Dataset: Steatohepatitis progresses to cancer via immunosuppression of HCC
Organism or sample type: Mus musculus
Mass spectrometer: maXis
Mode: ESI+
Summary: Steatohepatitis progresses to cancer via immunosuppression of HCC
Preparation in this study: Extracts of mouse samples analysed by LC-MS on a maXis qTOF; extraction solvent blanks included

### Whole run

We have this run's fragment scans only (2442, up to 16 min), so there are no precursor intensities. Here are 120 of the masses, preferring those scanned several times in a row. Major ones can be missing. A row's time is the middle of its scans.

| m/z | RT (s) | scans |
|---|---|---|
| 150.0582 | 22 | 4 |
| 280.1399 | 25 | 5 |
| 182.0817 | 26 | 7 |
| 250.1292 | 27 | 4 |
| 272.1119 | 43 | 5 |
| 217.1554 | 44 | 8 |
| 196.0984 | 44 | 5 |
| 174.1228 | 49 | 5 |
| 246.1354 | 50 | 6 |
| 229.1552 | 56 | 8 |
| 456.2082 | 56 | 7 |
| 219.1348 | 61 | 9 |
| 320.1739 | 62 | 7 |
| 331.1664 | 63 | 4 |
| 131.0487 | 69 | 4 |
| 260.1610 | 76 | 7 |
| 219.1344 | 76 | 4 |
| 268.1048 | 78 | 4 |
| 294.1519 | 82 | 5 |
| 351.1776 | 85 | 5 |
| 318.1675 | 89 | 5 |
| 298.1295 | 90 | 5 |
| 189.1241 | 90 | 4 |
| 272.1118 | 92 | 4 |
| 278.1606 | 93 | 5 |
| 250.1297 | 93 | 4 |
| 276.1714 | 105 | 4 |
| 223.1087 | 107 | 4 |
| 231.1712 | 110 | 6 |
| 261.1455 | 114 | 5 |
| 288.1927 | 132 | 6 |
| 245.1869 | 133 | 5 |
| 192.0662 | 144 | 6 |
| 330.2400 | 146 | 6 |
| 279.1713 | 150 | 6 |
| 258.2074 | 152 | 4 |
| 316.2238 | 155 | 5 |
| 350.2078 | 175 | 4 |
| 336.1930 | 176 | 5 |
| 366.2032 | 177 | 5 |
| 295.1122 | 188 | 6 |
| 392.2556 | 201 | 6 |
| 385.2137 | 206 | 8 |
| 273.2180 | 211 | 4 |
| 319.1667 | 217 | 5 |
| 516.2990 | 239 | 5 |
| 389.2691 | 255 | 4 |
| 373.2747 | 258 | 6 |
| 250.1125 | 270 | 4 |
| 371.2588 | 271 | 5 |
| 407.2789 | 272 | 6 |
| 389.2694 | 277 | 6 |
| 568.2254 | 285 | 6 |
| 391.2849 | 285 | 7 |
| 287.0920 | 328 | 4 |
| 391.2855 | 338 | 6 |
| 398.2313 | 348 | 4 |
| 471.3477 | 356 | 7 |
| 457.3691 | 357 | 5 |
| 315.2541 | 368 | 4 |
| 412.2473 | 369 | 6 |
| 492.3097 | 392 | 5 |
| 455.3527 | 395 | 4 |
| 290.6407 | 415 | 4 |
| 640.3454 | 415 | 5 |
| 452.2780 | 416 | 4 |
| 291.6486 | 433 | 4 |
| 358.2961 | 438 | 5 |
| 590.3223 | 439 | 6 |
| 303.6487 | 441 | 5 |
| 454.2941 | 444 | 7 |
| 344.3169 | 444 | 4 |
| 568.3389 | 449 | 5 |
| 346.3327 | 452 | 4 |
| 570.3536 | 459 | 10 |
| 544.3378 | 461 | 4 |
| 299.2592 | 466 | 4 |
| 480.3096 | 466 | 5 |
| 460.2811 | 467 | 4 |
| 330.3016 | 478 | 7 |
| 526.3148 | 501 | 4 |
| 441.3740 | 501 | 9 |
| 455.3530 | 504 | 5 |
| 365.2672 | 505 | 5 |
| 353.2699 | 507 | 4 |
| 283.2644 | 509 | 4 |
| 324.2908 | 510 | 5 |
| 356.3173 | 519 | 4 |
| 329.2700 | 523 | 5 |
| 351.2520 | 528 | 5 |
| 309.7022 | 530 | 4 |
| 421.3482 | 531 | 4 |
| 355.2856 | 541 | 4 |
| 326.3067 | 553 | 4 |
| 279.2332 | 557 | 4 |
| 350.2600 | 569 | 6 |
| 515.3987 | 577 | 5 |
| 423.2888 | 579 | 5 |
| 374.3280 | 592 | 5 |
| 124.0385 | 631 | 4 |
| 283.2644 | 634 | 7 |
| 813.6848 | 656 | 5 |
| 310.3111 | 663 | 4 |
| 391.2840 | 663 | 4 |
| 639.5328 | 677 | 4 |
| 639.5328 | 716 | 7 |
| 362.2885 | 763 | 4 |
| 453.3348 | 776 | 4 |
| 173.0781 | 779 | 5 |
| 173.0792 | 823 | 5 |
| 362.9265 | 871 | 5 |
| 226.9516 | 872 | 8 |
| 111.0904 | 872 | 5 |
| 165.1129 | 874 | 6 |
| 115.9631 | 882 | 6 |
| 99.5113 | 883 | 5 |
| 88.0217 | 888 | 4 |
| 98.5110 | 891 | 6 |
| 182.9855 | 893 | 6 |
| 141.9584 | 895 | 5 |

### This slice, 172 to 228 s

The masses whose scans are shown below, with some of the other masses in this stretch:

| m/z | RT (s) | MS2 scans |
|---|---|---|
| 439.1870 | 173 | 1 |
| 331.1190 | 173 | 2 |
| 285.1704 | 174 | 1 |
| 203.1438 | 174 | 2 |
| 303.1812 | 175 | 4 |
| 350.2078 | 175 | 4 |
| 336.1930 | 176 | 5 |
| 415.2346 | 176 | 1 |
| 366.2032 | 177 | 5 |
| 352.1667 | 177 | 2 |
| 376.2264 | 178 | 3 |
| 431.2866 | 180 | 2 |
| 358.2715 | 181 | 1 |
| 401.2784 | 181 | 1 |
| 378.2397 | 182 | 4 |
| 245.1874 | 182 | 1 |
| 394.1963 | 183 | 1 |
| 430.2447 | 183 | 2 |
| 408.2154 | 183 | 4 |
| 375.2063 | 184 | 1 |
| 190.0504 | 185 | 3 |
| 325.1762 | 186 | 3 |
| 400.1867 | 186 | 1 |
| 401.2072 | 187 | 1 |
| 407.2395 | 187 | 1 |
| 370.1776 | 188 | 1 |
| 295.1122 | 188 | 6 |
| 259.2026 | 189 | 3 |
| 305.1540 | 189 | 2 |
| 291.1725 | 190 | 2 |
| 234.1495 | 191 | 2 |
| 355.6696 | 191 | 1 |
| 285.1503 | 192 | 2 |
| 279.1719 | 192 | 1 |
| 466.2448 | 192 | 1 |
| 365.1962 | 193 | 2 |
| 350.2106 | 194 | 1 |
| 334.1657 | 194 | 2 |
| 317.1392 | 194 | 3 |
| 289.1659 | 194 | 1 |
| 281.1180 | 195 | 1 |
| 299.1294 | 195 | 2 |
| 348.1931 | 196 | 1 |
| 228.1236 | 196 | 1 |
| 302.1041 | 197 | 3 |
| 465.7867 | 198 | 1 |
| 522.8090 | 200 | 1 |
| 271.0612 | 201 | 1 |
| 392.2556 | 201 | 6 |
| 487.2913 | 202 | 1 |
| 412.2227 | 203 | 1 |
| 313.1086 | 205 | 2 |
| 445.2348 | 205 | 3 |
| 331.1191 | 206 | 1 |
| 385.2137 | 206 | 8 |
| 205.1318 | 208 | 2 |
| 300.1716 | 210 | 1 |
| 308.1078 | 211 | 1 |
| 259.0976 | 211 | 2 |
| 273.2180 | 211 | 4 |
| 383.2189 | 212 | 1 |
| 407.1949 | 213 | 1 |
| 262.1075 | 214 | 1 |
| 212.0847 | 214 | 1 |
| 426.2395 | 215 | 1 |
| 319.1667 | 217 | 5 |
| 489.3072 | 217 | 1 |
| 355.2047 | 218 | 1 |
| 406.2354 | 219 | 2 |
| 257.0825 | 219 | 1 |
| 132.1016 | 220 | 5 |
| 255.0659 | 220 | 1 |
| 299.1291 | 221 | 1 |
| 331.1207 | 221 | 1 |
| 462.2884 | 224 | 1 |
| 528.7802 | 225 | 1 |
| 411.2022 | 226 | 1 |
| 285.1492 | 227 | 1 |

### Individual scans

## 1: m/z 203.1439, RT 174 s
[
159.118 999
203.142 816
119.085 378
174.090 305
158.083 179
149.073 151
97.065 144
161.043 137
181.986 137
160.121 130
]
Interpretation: Composition C14H19O+; not identified further. This scan alone may not settle the call.

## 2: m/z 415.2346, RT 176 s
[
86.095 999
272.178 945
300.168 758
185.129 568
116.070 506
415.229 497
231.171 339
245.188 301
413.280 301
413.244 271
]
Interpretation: Ion formula probably C22H31N4O4+.

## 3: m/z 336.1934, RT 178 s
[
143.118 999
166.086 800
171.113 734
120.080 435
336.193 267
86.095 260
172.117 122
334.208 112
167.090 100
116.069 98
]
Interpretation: Ion C17H26N3O4+, likely [M+H]+ of C17H25N3O4; structure open.
Peak assignments:
336.193 = precursor
171.113 = C8H15N2O2+ (C9H11NO2 lost)
166.086 = C9H12NO2+ (C8H14N2O2 lost)
143.118 = C7H15N2O+ (C10H11NO3 lost)
Candidates for C17H25N3O4 [M+H]+, with the chance of each:
Gly-Leu-Phe, CC(C)CC(NC(=O)CN)C(=O)NC(Cc1ccccc1)C(=O)O, p=20%
Leu-Gly-Phe, CC(C)CC(N)C(=O)NCC(=O)NC(Cc1ccccc1)C(=O)O, p=5%
Val-Ala-Phe, CC(NC(=O)C(N)C(C)C)C(=O)NC(Cc1ccccc1)C(=O)O, p=4%
other, p=71%

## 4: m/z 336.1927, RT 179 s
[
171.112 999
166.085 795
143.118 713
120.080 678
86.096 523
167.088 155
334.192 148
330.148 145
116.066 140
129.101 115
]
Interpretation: Ion C17H26N3O4+, likely [M+H]+ of C17H25N3O4; structure open.
Peak assignments:
171.112 = C8H15N2O2+ (C9H11NO2 lost)
166.085 = C9H12NO2+ (C8H14N2O2 lost)
143.118 = C7H15N2O+ (C10H11NO3 lost)
120.080 = C8H10N+
86.096 = C5H12N+
Candidates for C17H25N3O4 [M+H]+, with the chance of each:
Gly-Leu-Phe, CC(C)CC(NC(=O)CN)C(=O)NC(Cc1ccccc1)C(=O)O, p=30%
Gly-Ile-Phe, CCC(C)C(NC(=O)CN)C(=O)NC(Cc1ccccc1)C(=O)O, p=7%
other, p=63%

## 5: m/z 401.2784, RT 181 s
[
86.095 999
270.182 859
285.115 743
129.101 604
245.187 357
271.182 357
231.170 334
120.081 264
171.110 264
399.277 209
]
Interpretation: Composition C19H37N4O5+; not identified further. This scan alone may not settle the call.

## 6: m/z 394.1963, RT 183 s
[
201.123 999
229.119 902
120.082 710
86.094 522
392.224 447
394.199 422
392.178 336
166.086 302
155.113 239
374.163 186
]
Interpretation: Ion formula probably C19H28N3O6+. This scan alone may not settle the call.

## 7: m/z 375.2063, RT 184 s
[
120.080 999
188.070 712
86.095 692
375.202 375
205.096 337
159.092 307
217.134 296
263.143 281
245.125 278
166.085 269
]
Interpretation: Fragments with one fitting formula: 159.092 C10H11N2+, 120.080 C8H10N+.

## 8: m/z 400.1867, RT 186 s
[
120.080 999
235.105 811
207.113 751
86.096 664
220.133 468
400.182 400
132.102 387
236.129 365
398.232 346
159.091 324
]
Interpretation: Ion formula probably C21H26N3O5+.
Peak assignments:
400.182 = precursor
236.129 = C16H16N2+•
220.133 = C13H18NO2+ (C8H8N2O3 lost)
207.113 = C11H15N2O2+ (C10H11NO3 lost)
159.091 = C10H11N2+
132.102 = C6H14NO2+
120.080 = C8H10N+
86.096 = C5H12N+
Candidates for C21H25N3O5 [M+H]+, with the chance of each:
Ser-Phe-Phe, NC(CO)C(=O)NC(Cc1ccccc1)C(=O)NC(Cc1ccccc1)C(=O)O, p=21%
Ala-Tyr-Phe, CC(N)C(=O)NC(Cc1ccc(O)cc1)C(=O)NC(Cc1ccccc1)C(=O)O, p=9%
Phe-Ser-Phe, NC(Cc1ccccc1)C(=O)NC(CO)C(=O)NC(Cc1ccccc1)C(=O)O, p=6%
NCC(O)C(=O)NC(Cc1ccccc1)C(=O)NC(Cc1ccccc1)C(=O)O, p=5%
other, p=59%

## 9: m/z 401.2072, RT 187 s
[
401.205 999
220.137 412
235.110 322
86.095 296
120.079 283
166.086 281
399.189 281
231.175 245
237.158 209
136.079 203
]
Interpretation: Ion formula probably C22H29N2O5+. This scan alone may not settle the call.

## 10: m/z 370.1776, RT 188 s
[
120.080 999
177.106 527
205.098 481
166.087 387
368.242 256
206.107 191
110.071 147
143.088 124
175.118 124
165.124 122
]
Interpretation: Ion formula probably C20H24N3O4+.
Peak assignments:
205.098 = C11H13N2O2+ (C9H11NO2 lost)
166.087 = C9H12NO2+
165.124 = C6H17N2O3+
120.080 = C8H10N+
110.071 = C5H8N3+

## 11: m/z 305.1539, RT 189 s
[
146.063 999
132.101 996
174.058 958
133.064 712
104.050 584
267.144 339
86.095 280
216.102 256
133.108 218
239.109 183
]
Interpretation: Ion formula probably C13H25N2O4S+.

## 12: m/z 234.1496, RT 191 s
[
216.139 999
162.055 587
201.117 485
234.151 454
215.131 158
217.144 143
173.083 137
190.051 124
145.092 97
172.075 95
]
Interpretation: Composition C14H20NO2+; not identified further.
Peak assignments:
234.151 = precursor
216.139 = C14H18NO+ (H2O lost)
215.131 = C14H17NO+•
173.083 = C11H11NO+•
172.075 = C11H10NO+
162.055 = C9H8NO2+ (C5H12 lost)

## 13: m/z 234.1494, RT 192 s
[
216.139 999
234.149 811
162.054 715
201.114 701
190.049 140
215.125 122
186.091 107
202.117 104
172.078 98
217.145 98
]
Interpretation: Composition C14H20NO2+; not identified further.
Peak assignments:
234.149 = precursor
216.139 = C14H18NO+ (H2O lost)
201.114 = C13H15NO+•
186.091 = C12H12NO+
162.054 = C9H8NO2+ (C5H12 lost)

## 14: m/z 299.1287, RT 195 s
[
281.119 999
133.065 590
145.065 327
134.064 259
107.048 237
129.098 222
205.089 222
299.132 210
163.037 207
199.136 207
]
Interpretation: Composition C18H19O4+; not identified further. Some main peaks are unassigned, so the spectrum may be mixed.

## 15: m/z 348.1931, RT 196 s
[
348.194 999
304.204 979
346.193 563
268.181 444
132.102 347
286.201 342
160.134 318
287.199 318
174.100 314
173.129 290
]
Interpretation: Fragments with one fitting formula: 132.102 C6H14NO2+.

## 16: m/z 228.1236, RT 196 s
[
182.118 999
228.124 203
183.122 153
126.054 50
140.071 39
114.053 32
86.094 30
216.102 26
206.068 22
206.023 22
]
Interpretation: Ion formula probably C11H18NO4+. This scan alone may not settle the call.
Peak assignments:
228.124 = precursor
182.118 = C10H16NO2+ (CH2O2 lost)
126.054 = C6H8NO2+ (C5H10O2 lost)

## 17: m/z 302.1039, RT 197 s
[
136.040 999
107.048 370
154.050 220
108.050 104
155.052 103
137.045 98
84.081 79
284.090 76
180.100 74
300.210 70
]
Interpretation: Fragments with one fitting formula: 154.050 C7H8NO3+, 84.081 C5H10N+.

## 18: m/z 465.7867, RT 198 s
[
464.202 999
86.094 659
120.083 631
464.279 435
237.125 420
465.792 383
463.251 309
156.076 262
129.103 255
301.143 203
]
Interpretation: Fragments with one fitting formula: 156.076 C6H10N3O2+.

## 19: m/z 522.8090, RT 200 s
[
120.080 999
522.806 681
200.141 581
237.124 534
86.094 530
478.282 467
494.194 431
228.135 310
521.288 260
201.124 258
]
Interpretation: Fragments with one fitting formula: 120.080 C8H10N+.

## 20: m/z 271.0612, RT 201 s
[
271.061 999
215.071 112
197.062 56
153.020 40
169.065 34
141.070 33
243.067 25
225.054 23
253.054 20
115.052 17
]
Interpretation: Composition C15H11O5+; not identified further.

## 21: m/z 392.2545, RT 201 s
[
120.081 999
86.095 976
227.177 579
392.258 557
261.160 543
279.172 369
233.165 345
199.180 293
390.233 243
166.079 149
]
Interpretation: Fragments with one fitting formula: 120.081 C8H10N+.

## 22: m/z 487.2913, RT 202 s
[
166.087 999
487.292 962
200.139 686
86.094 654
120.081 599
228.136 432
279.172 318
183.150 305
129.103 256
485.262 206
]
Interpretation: Fragments with one fitting formula: 166.087 C9H12NO2+, 120.081 C8H10N+.

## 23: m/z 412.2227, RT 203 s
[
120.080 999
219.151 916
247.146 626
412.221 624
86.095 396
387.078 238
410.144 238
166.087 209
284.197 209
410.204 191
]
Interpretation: Ion formula probably C23H30N3O4+.

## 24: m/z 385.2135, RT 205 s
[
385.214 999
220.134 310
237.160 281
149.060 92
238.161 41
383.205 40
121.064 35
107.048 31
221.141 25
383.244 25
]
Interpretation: Ion formula probably C22H29N2O4+. This scan alone may not settle the call.

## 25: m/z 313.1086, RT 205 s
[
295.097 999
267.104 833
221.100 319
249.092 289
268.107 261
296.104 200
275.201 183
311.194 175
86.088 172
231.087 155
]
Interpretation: Losses from the precursor: H2O to 295.097, CH2O2 + H2O to 249.092.

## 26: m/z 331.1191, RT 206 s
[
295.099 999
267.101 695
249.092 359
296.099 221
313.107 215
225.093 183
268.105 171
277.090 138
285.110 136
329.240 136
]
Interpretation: Ion formula probably C18H19O6+.

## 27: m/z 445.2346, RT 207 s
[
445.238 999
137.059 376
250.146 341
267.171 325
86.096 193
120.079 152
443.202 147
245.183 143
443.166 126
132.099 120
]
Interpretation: Fragments with one fitting formula: 86.096 C5H12N+.

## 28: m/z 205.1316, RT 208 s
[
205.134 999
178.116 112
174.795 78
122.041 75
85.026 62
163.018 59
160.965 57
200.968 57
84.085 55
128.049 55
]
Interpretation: Not annotated.

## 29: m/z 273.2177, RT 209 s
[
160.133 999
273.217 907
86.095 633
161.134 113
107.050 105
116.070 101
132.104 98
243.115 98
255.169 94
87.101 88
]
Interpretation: Ion formula probably C14H29N2O3+. Likely class: Carboxylic acids and derivatives.
Peak assignments:
273.217 = precursor
160.133 = C8H18NO2+ (C6H11NO lost)
116.070 = C5H10NO2+ (C9H19NO lost)
107.050 = C7H7O+
86.095 = C5H12N+ (C9H17NO3 lost)

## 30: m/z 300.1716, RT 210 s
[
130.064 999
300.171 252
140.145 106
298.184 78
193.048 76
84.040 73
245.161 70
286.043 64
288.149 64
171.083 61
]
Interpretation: Ion C17H22N3O2+, likely [M+H]+ of C17H21N3O2; structure open.
Peak assignments:
300.171 = precursor
130.064 = C9H8N+ (C8H14N2O2 lost)

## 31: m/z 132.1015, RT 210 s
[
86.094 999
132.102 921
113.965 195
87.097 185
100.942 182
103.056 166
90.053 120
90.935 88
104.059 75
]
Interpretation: Composition C6H14NO2+; not identified further. This scan alone may not settle the call.

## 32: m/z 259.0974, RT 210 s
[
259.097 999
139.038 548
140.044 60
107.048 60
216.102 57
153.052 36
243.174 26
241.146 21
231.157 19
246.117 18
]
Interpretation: Composition C15H15O4+; not identified further. This scan alone may not settle the call.
Peak assignments:
259.097 = precursor
139.038 = C7H7O3+ (C8H8O lost)
107.048 = C7H7O+ (C8H8O3 lost)

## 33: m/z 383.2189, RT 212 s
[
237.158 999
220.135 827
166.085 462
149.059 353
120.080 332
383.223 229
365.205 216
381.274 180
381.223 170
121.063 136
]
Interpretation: Fragments with one fitting formula: 120.080 C8H10N+.

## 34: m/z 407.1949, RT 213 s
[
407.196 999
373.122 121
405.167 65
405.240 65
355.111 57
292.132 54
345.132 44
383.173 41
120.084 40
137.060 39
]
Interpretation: Ion formula probably C22H28N2NaO4+. This ion alone may not settle the call.

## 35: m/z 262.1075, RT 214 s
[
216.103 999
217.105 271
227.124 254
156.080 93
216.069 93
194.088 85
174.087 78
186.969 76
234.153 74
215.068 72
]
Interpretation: Ion formula probably C14H16NO4+.

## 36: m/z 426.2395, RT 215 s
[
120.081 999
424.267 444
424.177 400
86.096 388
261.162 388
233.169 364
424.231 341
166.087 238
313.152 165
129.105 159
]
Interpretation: Ion C24H32N3O4+, likely [M+H]+ of C24H31N3O4; structure open.

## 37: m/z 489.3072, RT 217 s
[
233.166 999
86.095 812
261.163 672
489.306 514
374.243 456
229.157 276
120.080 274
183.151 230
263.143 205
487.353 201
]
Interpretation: Ion formula probably C26H41N4O5+.
Peak assignments:
489.306 = precursor
374.243 = C21H32N3O3+ (C5H9NO2 lost)
263.143 = C19H19O+
261.163 = C20H21+
229.157 = C14H19N3+•
120.080 = C8H10N+

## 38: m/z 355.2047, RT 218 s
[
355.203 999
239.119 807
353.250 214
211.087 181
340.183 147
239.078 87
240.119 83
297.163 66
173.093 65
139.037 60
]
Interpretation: Ion formula probably C21H27N2O3+. This scan alone may not settle the call.
Peak assignments:
355.203 = precursor
239.119 = C15H15N2O+ (C6H12O2 lost)
211.087 = C13H11N2O+ (C8H16O2 lost)

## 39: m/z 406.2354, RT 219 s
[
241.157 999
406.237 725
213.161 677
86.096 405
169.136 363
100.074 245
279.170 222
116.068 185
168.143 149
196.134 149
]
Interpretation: Fragments with one fitting formula: 86.096 C5H12N+.

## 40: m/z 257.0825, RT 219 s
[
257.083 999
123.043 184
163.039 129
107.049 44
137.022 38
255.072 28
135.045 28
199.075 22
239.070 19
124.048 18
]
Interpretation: Losses from the precursor: H2O to 239.070. Formula candidates: C15H13O4+ 0.86. If right, neutral C15H12O4, [M+H]+. If C15H13O4+: fragment formulas: 239.070 C15H11O3+, 199.075 C13H11O2+, 163.039 C9H7O3+, 123.043 C7H7O2+, 107.049 C7H7O+.

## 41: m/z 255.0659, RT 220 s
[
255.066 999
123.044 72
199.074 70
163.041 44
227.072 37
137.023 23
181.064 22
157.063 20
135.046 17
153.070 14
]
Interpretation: Ion formula probably C15H11O4+. This scan alone may not settle the call.
Peak assignments:
255.066 = precursor
199.074 = C13H11O2+ (C2O2 lost)
181.064 = C13H9O+ (C2H2O3 lost)
153.070 = C12H9+ (C3H2O4 lost)
137.023 = C7H5O3+ (C8H6O lost)
123.044 = C7H7O2+ (C8H4O2 lost)
Candidates for C15H10O4 [M+H]+, with the chance of each:
Chrysophanic acid, Cc1cc(O)c2c(c1)C(=O)c1cccc(O)c1C2=O, p=19%
7-hydroxy-2-prop-1-en-2-ylbenzo[f][1]benzofuran-4,9-dione, C=C(C)c1cc2c(o1)C(=O)c1cc(O)ccc1C2=O, p=3%
Daidzein, O=c1c(-c2ccc(O)cc2)coc2cc(O)ccc12, p=3%
other, p=75%

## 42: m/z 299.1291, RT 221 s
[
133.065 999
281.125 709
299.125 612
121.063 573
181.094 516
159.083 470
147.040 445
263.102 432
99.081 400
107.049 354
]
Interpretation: [M+H]+ of C18H18O4; best candidate, uncertain: Enterolactone, O=C1OCC(Cc2cccc(O)c2)C1Cc1cccc(O)c1.

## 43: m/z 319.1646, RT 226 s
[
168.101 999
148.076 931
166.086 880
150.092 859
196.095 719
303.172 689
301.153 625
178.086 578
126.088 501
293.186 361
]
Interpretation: Ion formula probably C17H23N2O4+. This scan alone may not settle the call.

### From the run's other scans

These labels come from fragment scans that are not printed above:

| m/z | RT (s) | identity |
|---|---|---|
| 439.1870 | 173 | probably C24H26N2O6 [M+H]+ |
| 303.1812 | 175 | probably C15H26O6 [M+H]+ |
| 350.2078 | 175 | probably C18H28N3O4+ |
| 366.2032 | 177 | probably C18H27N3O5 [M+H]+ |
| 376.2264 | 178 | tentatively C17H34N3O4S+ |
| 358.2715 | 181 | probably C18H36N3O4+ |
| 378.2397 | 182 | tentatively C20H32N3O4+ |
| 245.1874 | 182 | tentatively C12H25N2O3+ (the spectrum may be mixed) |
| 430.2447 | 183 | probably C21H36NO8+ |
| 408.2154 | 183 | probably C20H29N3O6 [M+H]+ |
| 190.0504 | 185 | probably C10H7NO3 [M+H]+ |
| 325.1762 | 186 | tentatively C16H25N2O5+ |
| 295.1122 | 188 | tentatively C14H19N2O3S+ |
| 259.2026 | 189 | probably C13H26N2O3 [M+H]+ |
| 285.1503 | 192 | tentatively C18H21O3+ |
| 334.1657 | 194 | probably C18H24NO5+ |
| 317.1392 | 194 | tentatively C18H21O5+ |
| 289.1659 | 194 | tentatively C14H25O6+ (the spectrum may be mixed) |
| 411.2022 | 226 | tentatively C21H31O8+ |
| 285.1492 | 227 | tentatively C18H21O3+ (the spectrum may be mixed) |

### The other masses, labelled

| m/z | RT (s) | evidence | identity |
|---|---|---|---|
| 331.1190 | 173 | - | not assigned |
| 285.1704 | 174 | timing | probably [M+H-H2O]+ of the molecule that gives 303.1812 (C15H26O6) |
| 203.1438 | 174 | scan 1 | probably C14H19O+ |
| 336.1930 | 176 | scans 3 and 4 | probably C17H25N3O4 [M+H]+ |
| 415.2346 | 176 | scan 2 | tentatively C22H31N4O4+ |
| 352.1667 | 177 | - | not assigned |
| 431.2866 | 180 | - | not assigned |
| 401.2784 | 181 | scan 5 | probably C19H37N4O5+ |
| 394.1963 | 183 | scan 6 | tentatively C19H28N3O6+ |
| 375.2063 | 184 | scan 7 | not assigned |
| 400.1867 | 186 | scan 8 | tentatively C21H26N3O5+ |
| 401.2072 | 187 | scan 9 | tentatively C22H29N2O5+ |
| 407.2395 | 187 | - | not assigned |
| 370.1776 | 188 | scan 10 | tentatively C20H24N3O4+ |
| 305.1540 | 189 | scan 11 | tentatively C13H25N2O4S+ |
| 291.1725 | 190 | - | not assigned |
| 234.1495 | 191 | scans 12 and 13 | C14H20NO2+ |
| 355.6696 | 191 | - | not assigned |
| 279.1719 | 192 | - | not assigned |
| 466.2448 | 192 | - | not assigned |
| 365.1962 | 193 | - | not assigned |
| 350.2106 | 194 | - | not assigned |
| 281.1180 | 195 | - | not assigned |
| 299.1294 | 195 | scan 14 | probably C18H19O4+ (the spectrum may be mixed) |
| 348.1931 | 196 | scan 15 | not assigned |
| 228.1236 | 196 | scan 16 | tentatively C11H18NO4+ |
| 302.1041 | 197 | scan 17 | not assigned |
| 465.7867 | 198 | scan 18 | not assigned |
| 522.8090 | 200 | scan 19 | not assigned |
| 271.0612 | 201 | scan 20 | probably C15H11O5+ |
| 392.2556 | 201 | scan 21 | not assigned |
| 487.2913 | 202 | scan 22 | not assigned |
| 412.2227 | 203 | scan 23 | tentatively C23H30N3O4+ |
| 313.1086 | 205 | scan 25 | not assigned |
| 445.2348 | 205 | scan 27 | not assigned |
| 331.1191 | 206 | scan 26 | tentatively C18H19O6+ |
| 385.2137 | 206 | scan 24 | tentatively C22H29N2O4+ |
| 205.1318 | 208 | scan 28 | not assigned |
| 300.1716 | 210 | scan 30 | probably C17H21N3O2 [M+H]+ |
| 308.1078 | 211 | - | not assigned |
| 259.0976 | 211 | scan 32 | probably C15H15O4+ |
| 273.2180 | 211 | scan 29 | tentatively C14H29N2O3+ |
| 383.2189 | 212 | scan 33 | not assigned |
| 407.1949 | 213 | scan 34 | tentatively C22H28N2NaO4+ |
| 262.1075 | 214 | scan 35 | tentatively C14H16NO4+ |
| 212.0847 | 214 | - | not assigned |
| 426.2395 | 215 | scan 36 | probably C24H31N3O4 [M+H]+ |
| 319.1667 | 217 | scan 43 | tentatively C17H23N2O4+ |
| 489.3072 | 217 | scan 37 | tentatively C26H41N4O5+ |
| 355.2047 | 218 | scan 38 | tentatively C21H27N2O3+ |
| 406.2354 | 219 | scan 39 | not assigned |
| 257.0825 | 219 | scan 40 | not assigned |
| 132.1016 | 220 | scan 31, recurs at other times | probably C6H14NO2+ (perhaps background, or a peak's tail) |
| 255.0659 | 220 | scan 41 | tentatively C15H11O4+ |
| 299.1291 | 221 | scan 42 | tentatively Enterolactone, C18H18O4 [M+H]+ |
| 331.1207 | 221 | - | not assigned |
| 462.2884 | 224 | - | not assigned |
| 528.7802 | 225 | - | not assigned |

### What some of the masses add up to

- At 175 s, 2 masses probably come from one molecule, C15H26O6: 303.1812 [M+H]+ and 285.1704 [M+H-H2O]+.